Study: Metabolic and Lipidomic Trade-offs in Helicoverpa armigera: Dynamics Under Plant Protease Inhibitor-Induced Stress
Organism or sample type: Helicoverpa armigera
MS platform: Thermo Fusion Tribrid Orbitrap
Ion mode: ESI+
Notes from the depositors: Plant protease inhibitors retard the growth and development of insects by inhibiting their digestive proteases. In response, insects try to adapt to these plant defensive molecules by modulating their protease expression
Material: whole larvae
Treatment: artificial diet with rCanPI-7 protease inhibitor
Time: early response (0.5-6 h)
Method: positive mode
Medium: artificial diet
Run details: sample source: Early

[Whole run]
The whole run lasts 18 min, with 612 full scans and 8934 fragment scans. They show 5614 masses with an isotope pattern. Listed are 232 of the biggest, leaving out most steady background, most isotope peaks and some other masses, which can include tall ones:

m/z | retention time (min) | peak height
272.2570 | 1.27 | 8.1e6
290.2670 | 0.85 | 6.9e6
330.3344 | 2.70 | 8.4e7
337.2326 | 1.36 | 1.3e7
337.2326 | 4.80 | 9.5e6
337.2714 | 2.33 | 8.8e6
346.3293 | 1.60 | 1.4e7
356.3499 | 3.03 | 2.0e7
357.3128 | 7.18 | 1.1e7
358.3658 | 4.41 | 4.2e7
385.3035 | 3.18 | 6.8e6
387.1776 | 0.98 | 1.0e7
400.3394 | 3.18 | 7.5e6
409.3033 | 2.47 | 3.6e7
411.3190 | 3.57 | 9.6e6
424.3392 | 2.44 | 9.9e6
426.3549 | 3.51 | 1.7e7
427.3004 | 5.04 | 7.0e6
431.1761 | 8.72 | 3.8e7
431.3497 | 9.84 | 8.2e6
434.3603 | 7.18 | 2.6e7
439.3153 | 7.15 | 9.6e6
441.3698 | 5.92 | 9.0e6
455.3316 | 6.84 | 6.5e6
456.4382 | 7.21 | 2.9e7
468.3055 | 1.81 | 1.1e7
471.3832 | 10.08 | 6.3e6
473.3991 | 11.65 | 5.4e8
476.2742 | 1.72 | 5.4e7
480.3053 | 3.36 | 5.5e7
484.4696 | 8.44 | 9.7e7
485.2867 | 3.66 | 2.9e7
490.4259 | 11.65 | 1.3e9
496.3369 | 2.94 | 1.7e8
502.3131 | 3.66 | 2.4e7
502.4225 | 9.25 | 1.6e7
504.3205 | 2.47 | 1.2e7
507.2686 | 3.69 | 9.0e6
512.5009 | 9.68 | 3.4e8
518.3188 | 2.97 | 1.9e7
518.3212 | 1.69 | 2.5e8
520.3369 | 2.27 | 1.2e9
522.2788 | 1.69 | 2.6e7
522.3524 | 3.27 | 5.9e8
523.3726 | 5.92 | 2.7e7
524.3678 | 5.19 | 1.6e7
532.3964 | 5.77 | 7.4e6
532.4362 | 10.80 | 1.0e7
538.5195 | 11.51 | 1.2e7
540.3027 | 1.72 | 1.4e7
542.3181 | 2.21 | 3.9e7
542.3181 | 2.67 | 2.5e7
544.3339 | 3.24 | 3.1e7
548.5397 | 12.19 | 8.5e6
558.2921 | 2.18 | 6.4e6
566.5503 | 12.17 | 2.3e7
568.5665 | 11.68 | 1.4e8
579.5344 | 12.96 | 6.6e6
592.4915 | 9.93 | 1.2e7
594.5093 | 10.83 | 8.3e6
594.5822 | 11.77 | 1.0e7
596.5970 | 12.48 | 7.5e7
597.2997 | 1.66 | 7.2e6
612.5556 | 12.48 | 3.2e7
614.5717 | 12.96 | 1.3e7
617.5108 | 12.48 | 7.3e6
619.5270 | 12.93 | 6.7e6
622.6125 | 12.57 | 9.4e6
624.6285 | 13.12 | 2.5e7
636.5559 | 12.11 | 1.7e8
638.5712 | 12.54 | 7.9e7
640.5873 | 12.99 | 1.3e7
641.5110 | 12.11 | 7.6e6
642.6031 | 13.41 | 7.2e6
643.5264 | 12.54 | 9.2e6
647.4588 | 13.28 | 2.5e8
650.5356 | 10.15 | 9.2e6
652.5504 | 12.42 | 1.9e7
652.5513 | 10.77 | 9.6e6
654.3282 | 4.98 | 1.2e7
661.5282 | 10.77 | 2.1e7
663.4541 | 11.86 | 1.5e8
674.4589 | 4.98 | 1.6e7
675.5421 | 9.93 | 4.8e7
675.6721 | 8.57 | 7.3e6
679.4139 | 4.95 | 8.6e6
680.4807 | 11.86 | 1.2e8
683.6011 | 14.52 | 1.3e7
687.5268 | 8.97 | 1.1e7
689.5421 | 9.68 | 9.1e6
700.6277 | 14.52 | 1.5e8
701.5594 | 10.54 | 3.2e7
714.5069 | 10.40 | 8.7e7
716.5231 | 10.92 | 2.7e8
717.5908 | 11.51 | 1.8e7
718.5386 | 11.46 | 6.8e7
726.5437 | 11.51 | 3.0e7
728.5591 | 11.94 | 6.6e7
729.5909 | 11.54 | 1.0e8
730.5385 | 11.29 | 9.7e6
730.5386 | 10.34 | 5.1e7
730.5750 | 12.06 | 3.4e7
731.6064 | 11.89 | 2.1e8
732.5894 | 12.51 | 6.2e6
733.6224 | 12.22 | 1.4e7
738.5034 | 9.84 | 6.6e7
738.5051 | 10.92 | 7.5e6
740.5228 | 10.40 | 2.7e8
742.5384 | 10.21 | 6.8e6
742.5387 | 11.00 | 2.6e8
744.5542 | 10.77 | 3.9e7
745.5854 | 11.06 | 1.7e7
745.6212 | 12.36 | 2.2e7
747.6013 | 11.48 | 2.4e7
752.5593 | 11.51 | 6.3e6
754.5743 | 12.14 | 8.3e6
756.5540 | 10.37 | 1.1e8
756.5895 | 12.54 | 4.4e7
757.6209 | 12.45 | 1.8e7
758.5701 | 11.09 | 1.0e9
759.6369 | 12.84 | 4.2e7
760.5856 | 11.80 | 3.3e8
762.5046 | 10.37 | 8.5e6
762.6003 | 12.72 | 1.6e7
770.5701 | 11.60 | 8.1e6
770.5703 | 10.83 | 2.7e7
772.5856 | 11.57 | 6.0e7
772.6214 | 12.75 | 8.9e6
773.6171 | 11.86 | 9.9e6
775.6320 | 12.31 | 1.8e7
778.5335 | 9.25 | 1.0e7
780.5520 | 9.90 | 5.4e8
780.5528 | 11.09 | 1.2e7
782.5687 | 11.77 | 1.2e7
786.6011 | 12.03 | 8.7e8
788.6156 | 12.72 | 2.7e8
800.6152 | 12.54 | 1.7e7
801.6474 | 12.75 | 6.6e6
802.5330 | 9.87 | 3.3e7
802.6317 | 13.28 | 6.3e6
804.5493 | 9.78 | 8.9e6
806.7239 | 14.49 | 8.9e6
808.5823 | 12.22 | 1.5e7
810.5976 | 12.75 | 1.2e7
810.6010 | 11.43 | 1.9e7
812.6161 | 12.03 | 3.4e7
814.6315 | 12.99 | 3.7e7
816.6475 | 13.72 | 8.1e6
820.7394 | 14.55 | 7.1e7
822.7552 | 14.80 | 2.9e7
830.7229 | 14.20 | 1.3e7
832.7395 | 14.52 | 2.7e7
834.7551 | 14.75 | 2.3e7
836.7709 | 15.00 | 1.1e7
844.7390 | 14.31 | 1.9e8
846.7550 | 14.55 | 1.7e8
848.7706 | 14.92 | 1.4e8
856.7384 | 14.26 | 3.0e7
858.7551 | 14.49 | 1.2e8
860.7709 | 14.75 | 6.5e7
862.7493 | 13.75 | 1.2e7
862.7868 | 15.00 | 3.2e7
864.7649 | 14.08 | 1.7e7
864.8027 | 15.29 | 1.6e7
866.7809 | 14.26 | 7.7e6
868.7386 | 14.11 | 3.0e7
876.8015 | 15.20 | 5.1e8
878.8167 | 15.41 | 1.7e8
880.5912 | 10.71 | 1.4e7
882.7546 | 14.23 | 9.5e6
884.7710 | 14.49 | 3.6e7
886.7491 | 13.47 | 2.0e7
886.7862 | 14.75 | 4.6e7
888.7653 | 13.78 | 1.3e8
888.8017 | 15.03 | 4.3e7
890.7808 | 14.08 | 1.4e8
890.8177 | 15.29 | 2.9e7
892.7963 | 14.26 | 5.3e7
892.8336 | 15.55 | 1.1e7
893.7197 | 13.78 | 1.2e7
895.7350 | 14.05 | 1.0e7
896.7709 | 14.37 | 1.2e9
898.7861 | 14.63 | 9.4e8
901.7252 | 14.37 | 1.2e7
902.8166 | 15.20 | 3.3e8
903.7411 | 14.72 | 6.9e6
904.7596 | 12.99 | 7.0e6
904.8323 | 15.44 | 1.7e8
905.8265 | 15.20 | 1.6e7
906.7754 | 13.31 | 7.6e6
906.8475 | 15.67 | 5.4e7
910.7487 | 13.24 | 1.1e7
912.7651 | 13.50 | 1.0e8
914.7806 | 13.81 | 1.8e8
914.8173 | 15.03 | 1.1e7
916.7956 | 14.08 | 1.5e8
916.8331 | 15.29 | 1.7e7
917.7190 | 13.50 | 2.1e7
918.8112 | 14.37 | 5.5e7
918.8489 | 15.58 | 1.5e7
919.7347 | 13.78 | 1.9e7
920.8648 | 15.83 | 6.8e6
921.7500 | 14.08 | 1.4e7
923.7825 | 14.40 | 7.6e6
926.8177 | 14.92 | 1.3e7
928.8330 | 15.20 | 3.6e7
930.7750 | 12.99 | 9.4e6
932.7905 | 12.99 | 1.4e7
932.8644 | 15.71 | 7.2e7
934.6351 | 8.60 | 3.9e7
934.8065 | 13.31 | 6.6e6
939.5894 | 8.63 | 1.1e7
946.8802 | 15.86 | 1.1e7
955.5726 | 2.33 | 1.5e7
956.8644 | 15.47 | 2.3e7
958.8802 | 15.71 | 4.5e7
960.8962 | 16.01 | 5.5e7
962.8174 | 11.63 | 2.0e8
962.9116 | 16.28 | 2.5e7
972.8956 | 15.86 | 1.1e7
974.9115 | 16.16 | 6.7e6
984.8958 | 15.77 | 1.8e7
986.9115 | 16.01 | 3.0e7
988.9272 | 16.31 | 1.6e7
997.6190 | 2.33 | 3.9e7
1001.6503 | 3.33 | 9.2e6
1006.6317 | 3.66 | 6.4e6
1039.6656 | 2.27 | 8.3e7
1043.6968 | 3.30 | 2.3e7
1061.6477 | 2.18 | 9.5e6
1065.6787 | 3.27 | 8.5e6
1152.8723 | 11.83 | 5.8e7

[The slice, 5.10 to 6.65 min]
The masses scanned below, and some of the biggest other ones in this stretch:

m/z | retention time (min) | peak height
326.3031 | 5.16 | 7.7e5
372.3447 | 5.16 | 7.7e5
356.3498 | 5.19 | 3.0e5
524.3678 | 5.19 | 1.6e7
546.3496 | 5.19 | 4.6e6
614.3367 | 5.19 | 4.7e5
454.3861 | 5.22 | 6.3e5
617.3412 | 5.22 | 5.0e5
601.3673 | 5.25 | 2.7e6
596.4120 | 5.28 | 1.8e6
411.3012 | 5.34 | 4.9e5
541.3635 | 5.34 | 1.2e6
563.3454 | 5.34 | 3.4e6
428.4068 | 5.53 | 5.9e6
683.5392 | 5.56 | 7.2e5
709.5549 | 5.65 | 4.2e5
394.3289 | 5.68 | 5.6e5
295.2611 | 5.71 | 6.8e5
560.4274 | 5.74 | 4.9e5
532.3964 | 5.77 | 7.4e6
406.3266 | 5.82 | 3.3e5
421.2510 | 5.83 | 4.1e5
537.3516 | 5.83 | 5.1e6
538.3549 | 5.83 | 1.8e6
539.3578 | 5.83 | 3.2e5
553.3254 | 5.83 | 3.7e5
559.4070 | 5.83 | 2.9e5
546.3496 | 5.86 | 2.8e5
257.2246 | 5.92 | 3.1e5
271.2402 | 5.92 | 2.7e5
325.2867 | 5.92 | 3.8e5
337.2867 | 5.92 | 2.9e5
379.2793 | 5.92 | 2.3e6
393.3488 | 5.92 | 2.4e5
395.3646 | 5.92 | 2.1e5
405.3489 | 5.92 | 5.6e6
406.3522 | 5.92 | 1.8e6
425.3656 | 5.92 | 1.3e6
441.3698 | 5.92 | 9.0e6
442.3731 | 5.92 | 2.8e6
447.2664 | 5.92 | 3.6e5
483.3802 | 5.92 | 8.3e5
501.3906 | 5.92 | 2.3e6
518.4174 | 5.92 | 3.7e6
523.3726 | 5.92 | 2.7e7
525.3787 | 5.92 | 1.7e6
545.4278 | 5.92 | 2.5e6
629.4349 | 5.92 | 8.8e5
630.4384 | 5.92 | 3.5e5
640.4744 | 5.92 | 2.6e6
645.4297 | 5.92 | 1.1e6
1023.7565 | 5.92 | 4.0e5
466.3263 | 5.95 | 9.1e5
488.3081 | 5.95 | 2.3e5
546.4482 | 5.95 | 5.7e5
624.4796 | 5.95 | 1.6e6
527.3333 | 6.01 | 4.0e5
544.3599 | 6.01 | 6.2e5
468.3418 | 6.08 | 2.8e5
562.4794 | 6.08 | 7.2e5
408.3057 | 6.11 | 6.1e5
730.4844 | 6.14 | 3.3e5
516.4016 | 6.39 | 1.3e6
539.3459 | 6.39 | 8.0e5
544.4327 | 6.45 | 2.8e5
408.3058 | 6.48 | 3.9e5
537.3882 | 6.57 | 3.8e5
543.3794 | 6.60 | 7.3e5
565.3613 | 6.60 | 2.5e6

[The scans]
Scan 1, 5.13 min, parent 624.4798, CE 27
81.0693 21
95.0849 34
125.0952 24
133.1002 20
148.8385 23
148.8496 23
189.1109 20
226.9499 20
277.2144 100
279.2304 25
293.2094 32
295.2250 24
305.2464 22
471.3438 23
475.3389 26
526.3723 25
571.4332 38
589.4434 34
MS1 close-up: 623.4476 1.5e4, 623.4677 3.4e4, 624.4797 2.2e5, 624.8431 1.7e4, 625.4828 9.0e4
Ion formula C36H66NO7+; adduct and structure open. This scan alone may not settle the call.
Peaks:
81.0693 C6H9+
95.0849 C7H11+
125.0952 C8H13O+
133.1002 C10H13+
189.1109 C9H17O4+
277.2144 C18H29O2+
279.2304 C18H31O2+
293.2094 C18H29O3+
295.2250 C18H31O3+
305.2464 C20H33O2+
526.3723 C29H52NO7+
571.4332 C36H59O5+
589.4434 C36H61O6+

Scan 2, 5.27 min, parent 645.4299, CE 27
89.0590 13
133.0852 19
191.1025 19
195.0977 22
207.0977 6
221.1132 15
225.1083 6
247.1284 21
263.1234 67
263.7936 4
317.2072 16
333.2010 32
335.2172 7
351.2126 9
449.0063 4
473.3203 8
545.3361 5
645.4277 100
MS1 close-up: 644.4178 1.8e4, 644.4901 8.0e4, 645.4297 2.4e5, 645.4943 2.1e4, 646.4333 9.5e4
Best ion formula, uncertain: C36H62NaO8+.
Peaks:
191.1025 C10H16NaO2+
195.0977 C9H16NaO3+
207.0977 C10H16NaO3+
221.1132 C11H18NaO3+
225.1083 C10H18NaO4+
247.1284 C13H20NaO3+
263.1234 C13H20NaO4+
333.2010 C18H30NaO4+
645.4277 C36H62NaO8+ (precursor)

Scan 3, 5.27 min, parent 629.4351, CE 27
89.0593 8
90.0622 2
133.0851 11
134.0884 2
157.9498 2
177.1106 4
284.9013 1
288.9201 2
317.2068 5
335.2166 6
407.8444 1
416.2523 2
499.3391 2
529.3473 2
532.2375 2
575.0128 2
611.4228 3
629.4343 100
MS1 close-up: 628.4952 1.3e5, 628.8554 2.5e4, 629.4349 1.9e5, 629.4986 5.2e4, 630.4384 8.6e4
Best ion formula, uncertain: C36H62NaO7+. This ion alone may not settle the call.
Peaks:
335.2166 C18H32NaO4+
499.3391 C29H48NaO5+
529.3473 C30H50NaO6+
611.4228 C36H60NaO6+
629.4343 C36H62NaO7+ (precursor)

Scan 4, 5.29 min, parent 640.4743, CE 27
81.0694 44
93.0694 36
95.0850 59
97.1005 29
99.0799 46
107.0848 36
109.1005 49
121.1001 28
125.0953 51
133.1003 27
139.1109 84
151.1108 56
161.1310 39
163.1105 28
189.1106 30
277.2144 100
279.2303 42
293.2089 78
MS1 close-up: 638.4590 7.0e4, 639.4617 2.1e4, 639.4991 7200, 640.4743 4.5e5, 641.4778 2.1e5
Best ion formula, uncertain: C36H66NO8+.
Peaks:
81.0694 C6H9+
93.0694 C7H9+
95.0850 C7H11+
97.1005 C7H13+
99.0799 C6H11O+
107.0848 C8H11+
109.1005 C8H13+
121.1001 C9H13+
125.0953 C8H13O+
133.1003 C10H13+
139.1109 C9H15O+
151.1108 C10H15O+
161.1310 C12H17+
163.1105 C11H15O+
189.1106 C9H17O4+
277.2144 C18H29O2+
279.2303 C18H31O2+
293.2089 C18H29O3+

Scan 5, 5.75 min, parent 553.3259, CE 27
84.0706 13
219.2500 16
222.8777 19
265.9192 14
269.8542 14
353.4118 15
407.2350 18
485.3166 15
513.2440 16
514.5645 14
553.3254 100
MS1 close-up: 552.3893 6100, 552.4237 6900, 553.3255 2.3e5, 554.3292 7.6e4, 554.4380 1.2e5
Best ion formula, uncertain: C32H50KO5+. This ion alone may not settle the call.

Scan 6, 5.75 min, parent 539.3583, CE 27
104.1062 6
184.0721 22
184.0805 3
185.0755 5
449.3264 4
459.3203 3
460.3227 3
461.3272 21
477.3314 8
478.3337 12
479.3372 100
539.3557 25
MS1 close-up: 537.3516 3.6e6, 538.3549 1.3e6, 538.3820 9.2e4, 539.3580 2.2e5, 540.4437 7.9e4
Neutral losses: C2H4O2 to 479.3372. Fragments with one fitting formula: 104.1062 C5H14NO+.

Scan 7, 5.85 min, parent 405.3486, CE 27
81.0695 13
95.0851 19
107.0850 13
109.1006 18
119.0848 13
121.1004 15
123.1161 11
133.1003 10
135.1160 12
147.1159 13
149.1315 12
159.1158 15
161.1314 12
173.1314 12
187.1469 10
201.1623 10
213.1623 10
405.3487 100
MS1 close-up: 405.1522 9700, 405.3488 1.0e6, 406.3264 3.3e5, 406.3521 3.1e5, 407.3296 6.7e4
Best ion formula, uncertain: C30H45+.
Peaks:
81.0695 C6H9+
95.0851 C7H11+
107.0850 C8H11+
109.1006 C8H13+
119.0848 C9H11+
121.1004 C9H13+
123.1161 C9H15+
133.1003 C10H13+
135.1160 C10H15+
147.1159 C11H15+
149.1315 C11H17+
159.1158 C12H15+
161.1314 C12H17+
173.1314 C13H17+
187.1469 C14H19+
201.1623 C15H21+
213.1623 C16H21+
405.3487 C30H45+ (precursor)

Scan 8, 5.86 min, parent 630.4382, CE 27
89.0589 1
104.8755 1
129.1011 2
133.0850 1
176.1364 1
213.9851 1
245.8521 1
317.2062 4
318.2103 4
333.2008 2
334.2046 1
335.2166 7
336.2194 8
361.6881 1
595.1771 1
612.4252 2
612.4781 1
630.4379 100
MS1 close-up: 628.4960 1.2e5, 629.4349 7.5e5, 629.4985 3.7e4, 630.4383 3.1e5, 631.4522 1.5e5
Neutral losses: H2O to 612.4252. Fragments with one fitting formula: 89.0589 C4H9O2+. Possible markers: 89.0589 (polyethylene glycol unit).

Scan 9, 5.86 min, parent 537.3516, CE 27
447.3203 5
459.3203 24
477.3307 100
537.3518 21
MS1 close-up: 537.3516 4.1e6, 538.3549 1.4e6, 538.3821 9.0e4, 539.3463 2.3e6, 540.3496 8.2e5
Appears at about the same time as scan 5, and together they fit one molecule, C32H50O5, as [M+K]+ there and [M+Na]+ here. So this ion is probably C32H50NaO5+.
Candidates for C32H50O5 [M+Na]+, with the chance of each:
Alisol B 23-acetate, CC(=O)OC(CC(C)C1=C2CC(O)C3C4(C)CCC(=O)C(C)(C)C4CCC3(C)C2(C)CC1)C1OC1(C)C, p=37%
Integracide B, C=C(CCC(C)C1CC=C2C3=C(C(O)C(OC(C)=O)C21C)C1(C)CC(O)C(O)C(C)(C)C1CC3)C(C)C, p=9%
other, p=54%
Peaks:
477.3307 C30H46NaO3+
537.3518 C32H50NaO5+ (precursor)

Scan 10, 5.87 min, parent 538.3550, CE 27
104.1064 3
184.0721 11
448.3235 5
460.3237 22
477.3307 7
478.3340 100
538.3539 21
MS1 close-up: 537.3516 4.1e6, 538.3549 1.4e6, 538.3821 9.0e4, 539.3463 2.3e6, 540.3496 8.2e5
Neutral losses: C2H4O2 to 478.3340. Formula candidates: C26H52NO10+ 0.21.

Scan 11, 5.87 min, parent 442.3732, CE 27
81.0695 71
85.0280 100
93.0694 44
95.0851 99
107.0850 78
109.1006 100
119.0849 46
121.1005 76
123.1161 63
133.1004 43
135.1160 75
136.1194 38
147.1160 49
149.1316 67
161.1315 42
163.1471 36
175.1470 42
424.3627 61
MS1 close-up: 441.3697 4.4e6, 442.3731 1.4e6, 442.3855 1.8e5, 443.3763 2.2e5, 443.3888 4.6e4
Ion formula C30H49O2+; adduct and structure open. Likely class: Prenol lipids. The selected precursor is its M+1 isotope peak.

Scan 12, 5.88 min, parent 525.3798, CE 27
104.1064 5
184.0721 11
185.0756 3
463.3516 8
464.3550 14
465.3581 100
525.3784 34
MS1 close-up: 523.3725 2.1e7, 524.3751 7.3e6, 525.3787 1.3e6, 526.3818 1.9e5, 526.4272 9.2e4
Best ion formula, uncertain: C32H52NaO4+. The selected precursor is its M+2 isotope peak.

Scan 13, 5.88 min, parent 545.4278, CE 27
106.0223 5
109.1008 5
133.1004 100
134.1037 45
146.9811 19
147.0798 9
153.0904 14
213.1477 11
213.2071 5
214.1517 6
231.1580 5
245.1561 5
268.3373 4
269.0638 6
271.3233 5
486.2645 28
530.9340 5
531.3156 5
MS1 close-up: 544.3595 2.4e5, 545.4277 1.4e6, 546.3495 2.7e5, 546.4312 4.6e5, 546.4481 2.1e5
Fragments with one fitting formula: 133.1004 C10H13+, 109.1008 C8H13+.

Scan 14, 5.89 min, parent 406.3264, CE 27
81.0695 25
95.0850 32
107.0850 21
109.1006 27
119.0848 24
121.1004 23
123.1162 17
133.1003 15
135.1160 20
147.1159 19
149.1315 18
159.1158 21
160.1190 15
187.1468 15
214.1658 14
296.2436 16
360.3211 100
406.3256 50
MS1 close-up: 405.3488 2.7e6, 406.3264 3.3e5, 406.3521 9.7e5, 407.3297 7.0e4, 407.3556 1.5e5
Best ion formula, uncertain: C23H45NNaO3+. This scan alone may not settle the call. The spectrum may be mixed.
Peaks:
81.0695 C6H9+
95.0850 C7H11+
107.0850 C8H11+
109.1006 C8H13+
119.0848 C9H11+
121.1004 C9H13+
123.1162 C9H15+
133.1003 C10H13+
135.1160 C10H15+
147.1159 C11H15+
149.1315 C11H17+
159.1158 C12H15+
187.1468 C14H19+
360.3211 C22H43NNaO+
406.3256 C23H45NNaO3+ (precursor)

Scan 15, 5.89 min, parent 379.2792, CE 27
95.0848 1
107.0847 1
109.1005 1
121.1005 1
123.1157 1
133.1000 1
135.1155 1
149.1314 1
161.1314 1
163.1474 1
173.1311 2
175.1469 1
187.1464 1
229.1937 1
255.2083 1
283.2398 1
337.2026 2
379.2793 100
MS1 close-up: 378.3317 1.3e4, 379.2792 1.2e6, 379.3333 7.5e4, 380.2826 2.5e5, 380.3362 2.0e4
Best ion formula, uncertain: C21H40NaO4+. This ion alone may not settle the call.
Peaks:
95.0848 C7H11+
107.0847 C8H11+
109.1005 C8H13+
121.1005 C9H13+
123.1157 C9H15+
133.1000 C10H13+
135.1155 C10H15+
149.1314 C11H17+
161.1314 C12H17+
163.1474 C12H19+
173.1311 C13H17+
175.1469 C13H19+
187.1464 C14H19+
255.2083 C19H27+
379.2793 C21H40NaO4+ (precursor)

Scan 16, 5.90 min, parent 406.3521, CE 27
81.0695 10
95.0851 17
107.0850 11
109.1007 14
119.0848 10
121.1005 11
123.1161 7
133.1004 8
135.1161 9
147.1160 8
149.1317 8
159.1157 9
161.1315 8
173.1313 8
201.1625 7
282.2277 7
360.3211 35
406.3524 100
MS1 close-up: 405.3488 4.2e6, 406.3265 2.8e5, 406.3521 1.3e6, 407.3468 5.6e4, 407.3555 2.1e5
Best ion formula, uncertain: C30H45+. The selected precursor is its M+1 isotope peak.

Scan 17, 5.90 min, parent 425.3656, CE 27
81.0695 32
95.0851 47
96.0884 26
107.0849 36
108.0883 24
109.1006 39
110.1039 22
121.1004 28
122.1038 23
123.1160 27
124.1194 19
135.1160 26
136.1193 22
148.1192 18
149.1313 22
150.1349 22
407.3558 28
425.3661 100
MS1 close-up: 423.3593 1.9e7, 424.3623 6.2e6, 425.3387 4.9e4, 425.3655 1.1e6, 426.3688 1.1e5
Fragments with one fitting formula: 149.1313 C11H17+, 135.1160 C10H15+, 123.1160 C9H15+, 121.1004 C9H13+, 109.1006 C8H13+, 107.0849 C8H11+, 95.0851 C7H11+, 81.0695 C6H9+. Formula candidates: C26H49O4+ 0.45.

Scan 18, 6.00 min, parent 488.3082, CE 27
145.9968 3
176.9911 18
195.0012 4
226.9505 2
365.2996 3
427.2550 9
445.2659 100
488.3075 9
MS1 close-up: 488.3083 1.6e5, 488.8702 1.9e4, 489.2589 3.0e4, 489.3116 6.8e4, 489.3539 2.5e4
C23H48NNaO6P+; most likely C23H48NO6P as [M+Na]+. No structure assigned. Likely class: Glycerophospholipids.
Peaks:
176.9911 C3H7NaO5P+
427.2550 C21H41NaO5P+
445.2659 C21H43NaO6P+
488.3075 C23H48NNaO6P+ (precursor)

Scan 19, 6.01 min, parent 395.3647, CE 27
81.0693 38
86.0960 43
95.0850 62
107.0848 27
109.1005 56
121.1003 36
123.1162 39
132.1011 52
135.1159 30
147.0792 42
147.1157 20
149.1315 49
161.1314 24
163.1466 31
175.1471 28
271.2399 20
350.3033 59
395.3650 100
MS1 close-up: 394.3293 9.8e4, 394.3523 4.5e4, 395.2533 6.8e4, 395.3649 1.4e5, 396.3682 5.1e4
Neutral losses: C2H7N to 350.3033. Fragments with one fitting formula: 161.1314 C12H17+, 149.1315 C11H17+, 147.1157 C11H15+, 135.1159 C10H15+, 123.1162 C9H15+, 121.1003 C9H13+, 109.1005 C8H13+, 107.0848 C8H11+, 95.0850 C7H11+, 86.0960 C5H12N+, 81.0693 C6H9+. Possible markers: 86.0960 (leucine or isoleucine immonium). Formula candidates: C24H47N2O2+ 0.22. The spectrum may be mixed.

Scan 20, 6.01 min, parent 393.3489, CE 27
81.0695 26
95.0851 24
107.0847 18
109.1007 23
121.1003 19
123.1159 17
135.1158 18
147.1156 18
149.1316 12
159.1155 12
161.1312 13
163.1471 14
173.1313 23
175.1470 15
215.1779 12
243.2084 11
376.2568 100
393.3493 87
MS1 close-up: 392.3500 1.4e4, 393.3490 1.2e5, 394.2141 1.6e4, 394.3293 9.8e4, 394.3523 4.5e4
Best ion formula, uncertain: C29H45+. This ion alone may not settle the call.
Peaks:
81.0695 C6H9+
95.0851 C7H11+
107.0847 C8H11+
109.1007 C8H13+
121.1003 C9H13+
123.1159 C9H15+
135.1158 C10H15+
147.1156 C11H15+
149.1316 C11H17+
159.1155 C12H15+
161.1312 C12H17+
163.1471 C12H19+
173.1313 C13H17+
175.1470 C13H19+
215.1779 C16H23+
243.2084 C18H27+
393.3493 C29H45+ (precursor)

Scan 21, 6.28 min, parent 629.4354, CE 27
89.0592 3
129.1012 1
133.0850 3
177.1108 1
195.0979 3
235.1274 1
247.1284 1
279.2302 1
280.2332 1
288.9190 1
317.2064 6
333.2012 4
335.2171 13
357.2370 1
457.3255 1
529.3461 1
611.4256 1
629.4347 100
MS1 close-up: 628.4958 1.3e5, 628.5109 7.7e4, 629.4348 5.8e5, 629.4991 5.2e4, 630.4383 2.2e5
C36H62NaO7+; most likely C36H62O7 as [M+Na]+. No structure assigned.
Peaks:
195.0979 C9H16NaO3+
235.1274 C12H20NaO3+
247.1284 C13H20NaO3+
317.2064 C18H30NaO3+
333.2012 C18H30NaO4+
357.2370 C21H34NaO3+
529.3461 C30H50NaO6+
611.4256 C36H60NaO6+
629.4347 C36H62NaO7+ (precursor)

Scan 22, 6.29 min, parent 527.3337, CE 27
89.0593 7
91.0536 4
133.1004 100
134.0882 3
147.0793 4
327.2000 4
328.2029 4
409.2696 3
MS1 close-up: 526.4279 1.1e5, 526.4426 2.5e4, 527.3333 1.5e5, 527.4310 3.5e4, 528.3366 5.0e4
C32H47O6+; most likely C32H46O6 as [M+H]+. No structure assigned.
Peaks:
133.1004 C10H13+
147.0793 C10H11O+

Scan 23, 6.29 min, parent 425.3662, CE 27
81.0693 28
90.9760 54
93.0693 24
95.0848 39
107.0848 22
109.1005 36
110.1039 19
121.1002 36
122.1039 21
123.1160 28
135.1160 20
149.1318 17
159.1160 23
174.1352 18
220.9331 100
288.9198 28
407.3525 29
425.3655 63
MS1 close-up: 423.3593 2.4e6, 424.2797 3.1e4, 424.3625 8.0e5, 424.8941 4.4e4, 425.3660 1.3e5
Neutral losses: H2O to 407.3525. Fragments with one fitting formula: 159.1160 C12H15+, 149.1318 C11H17+, 135.1160 C10H15+, 123.1160 C9H15+, 121.1002 C9H13+, 109.1005 C8H13+, 107.0848 C8H11+, 95.0848 C7H11+, 93.0693 C7H9+, 81.0693 C6H9+.

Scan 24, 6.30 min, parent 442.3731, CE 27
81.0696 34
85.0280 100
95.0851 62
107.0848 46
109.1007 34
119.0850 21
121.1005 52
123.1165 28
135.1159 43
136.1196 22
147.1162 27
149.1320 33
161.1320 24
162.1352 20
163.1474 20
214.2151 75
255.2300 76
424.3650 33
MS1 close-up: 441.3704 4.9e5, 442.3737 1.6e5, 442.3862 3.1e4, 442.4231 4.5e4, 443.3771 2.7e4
Ion formula C30H49O2+; adduct and structure open. Likely class: Prenol lipids. The selected precursor is its M+1 isotope peak.

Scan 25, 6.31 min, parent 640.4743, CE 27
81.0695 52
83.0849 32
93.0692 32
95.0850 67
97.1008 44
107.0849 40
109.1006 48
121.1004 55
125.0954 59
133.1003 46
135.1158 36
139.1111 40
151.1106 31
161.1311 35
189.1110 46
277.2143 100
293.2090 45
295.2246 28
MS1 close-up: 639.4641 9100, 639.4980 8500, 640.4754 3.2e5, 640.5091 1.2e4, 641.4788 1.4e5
Best ion formula, uncertain: C36H66NO8+.
Peaks:
81.0695 C6H9+
83.0849 C6H11+
93.0692 C7H9+
95.0850 C7H11+
97.1008 C7H13+
107.0849 C8H11+
109.1006 C8H13+
121.1004 C9H13+
125.0954 C8H13O+
133.1003 C10H13+
135.1158 C10H15+
139.1111 C9H15O+
151.1106 C10H15O+
161.1311 C12H17+
189.1110 C9H17O4+
277.2143 C18H29O2+
293.2090 C18H29O3+
295.2246 C18H31O3+

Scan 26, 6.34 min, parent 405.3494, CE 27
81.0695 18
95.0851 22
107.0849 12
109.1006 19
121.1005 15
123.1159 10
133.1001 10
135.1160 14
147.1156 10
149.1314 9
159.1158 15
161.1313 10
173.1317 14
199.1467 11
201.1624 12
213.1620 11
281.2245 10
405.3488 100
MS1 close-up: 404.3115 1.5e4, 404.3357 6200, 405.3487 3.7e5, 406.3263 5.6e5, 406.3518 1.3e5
Ion formula C30H45+; adduct and structure open. This scan alone may not settle the call.
Peaks:
81.0695 C6H9+
95.0851 C7H11+
107.0849 C8H11+
109.1006 C8H13+
121.1005 C9H13+
123.1159 C9H15+
133.1001 C10H13+
135.1160 C10H15+
147.1156 C11H15+
149.1314 C11H17+
159.1158 C12H15+
161.1313 C12H17+
173.1317 C13H17+
199.1467 C15H19+
201.1624 C15H21+
213.1620 C16H21+
281.2245 C21H29+
405.3488 C30H45+ (precursor)

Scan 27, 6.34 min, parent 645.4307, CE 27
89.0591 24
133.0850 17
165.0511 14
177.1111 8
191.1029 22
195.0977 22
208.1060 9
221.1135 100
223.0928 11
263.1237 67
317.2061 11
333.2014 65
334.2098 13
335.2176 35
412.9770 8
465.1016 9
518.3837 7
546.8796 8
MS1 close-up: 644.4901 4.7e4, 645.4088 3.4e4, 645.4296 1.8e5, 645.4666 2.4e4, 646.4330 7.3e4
Best ion formula, uncertain: C36H62NaO8+. This ion alone may not settle the call.
Peaks:
165.0511 C7H10NaO3+
191.1029 C10H16NaO2+
195.0977 C9H16NaO3+
221.1135 C11H18NaO3+
223.0928 C10H16NaO4+
263.1237 C13H20NaO4+
317.2061 C18H30NaO3+
333.2014 C18H30NaO4+

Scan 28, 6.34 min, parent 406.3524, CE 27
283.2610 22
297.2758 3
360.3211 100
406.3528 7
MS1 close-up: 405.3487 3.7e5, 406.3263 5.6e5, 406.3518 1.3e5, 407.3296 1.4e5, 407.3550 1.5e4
Best ion formula, uncertain: C30H45+. The selected precursor is its M+1 isotope peak. The spectrum may be mixed.

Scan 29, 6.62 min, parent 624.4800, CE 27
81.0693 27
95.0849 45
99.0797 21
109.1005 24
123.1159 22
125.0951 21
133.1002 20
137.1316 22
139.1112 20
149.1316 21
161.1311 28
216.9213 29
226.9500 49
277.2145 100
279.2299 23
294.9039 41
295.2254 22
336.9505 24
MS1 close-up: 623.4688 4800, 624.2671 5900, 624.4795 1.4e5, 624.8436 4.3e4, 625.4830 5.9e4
This mass peaks at the same time as that of scan 21, and together they fit one molecule, C36H62O7, as [M+Na]+ there and [M+NH4]+ here. That would make the ion C36H66NO7+.
Peaks:
81.0693 C6H9+
95.0849 C7H11+
99.0797 C6H11O+
109.1005 C8H13+
123.1159 C9H15+
125.0951 C8H13O+
133.1002 C10H13+
137.1316 C10H17+
139.1112 C9H15O+
149.1316 C11H17+
161.1311 C12H17+
277.2145 C18H29O2+
279.2299 C18H31O2+
295.2254 C18H31O3+

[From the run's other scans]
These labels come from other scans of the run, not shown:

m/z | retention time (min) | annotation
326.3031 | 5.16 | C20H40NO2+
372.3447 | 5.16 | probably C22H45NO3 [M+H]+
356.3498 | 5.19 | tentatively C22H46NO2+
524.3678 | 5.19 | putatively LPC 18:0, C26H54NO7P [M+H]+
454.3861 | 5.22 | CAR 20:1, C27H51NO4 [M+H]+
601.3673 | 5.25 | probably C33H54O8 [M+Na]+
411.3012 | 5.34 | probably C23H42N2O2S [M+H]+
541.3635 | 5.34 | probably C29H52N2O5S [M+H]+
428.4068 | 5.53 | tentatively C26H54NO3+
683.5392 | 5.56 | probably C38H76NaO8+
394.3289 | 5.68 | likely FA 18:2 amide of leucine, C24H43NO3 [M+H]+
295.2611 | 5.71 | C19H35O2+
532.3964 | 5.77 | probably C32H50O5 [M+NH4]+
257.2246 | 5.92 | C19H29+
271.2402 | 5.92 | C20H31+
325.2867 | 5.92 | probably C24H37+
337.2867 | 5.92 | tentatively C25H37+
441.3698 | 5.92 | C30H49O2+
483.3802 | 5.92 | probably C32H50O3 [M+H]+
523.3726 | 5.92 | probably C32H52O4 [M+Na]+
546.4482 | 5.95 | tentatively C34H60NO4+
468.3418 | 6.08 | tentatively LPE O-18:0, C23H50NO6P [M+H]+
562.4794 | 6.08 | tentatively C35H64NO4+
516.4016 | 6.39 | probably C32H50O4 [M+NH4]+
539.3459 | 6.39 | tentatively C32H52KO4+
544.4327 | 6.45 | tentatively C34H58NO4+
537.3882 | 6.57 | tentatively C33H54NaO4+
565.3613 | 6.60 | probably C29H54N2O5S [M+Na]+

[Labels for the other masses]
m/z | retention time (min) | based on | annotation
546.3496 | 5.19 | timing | probably [M+Na]+ of the molecule that gives 524.3678 (putatively LPC 18:0)
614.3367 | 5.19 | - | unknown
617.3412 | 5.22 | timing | probably [M+K]+ of the molecule that gives 601.3673 (C33H54O8)
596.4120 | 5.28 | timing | probably [M+NH4]+ of the molecule that gives 601.3673 (C33H54O8)
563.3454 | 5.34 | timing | probably [M+Na]+ of the molecule that gives 541.3635 (C29H52N2O5S)
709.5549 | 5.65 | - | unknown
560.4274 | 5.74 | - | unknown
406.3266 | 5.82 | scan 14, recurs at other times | tentatively C23H45NNaO3+ (the spectrum may be mixed) (perhaps background, or a peak's tail)
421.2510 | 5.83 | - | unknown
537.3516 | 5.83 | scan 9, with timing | probably [M+Na]+ of the molecule that gives 532.3964 (C32H50O5)
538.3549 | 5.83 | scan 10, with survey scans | probably an isotope peak of 537.3516
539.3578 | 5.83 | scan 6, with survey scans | probably an isotope peak of 537.3516
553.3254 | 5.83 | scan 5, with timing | probably [M+K]+ of the molecule that gives 532.3964 (C32H50O5)
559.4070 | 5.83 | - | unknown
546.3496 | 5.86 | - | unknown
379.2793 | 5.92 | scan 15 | tentatively C21H40NaO4+
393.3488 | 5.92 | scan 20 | tentatively C29H45+
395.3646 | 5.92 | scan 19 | unknown
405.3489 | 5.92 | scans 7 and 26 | tentatively C30H45+
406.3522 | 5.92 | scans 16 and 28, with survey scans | probably an isotope peak of 405.3489
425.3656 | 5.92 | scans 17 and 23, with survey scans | probably an isotope peak of 423.3594
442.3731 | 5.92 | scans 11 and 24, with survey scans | probably an isotope peak of 441.3698
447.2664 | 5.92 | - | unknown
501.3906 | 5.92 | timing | probably [M+H]+ of the molecule that gives 523.3726 (C32H52O4)
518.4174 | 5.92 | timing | probably [M+NH4]+ of the molecule that gives 523.3726 (C32H52O4)
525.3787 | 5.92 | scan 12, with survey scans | probably an isotope peak of 523.3726
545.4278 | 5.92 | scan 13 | unknown
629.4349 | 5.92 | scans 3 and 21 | probably C36H62O7 [M+Na]+
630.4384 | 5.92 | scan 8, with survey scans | probably an isotope peak of 629.4349
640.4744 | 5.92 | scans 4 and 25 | tentatively C36H66NO8+
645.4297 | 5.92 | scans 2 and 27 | tentatively C36H62NaO8+
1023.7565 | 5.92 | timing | probably [2M+Na]+ of the molecule that gives 523.3726 (C32H52O4)
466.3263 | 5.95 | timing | probably [M+H]+ of the molecule that gives 488.3081 (C23H48NO6P)
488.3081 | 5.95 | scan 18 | probably C23H48NO6P [M+Na]+
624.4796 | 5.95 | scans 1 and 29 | probably C36H66NO7+
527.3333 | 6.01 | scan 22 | probably C32H46O6 [M+H]+
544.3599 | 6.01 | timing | probably [M+NH4]+ of the molecule that gives 527.3333 (C32H46O6)
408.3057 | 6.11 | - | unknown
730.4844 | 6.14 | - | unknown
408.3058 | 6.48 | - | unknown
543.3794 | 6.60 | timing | probably [M+H]+ of the molecule that gives 565.3613 (C29H54N2O5S)

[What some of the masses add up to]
- At 5.19 min, 2 masses probably come from one molecule, putatively LPC 18:0 (C26H54NO7P): 524.3678 [M+H]+ and 546.3496 [M+Na]+.
- At 5.25 min, 3 masses probably come from one molecule, C33H54O8: 601.3673 [M+Na]+, 596.4120 [M+NH4]+ and 617.3412 [M+K]+.
- At 5.34 min, 2 masses probably come from one molecule, C29H52N2O5S: 541.3635 [M+H]+ and 563.3454 [M+Na]+.
- At 5.77 min, 3 masses probably come from one molecule, C32H50O5: 532.3964 [M+NH4]+, 537.3516 [M+Na]+ and 553.3254 [M+K]+.
- At 5.92 min, 4 masses probably come from one molecule, C32H52O4: 523.3726 [M+Na]+, 501.3906 [M+H]+, 518.4174 [M+NH4]+ and 1023.7565 [2M+Na]+.
- At 5.95 min, 2 masses probably come from one molecule, C23H48NO6P: 488.3081 [M+Na]+ and 466.3263 [M+H]+.
- At 6.01 min, 2 masses probably come from one molecule, C32H46O6: 527.3333 [M+H]+ and 544.3599 [M+NH4]+.
- At 6.60 min, 2 masses probably come from one molecule, C29H54N2O5S: 565.3613 [M+Na]+ and 543.3794 [M+H]+.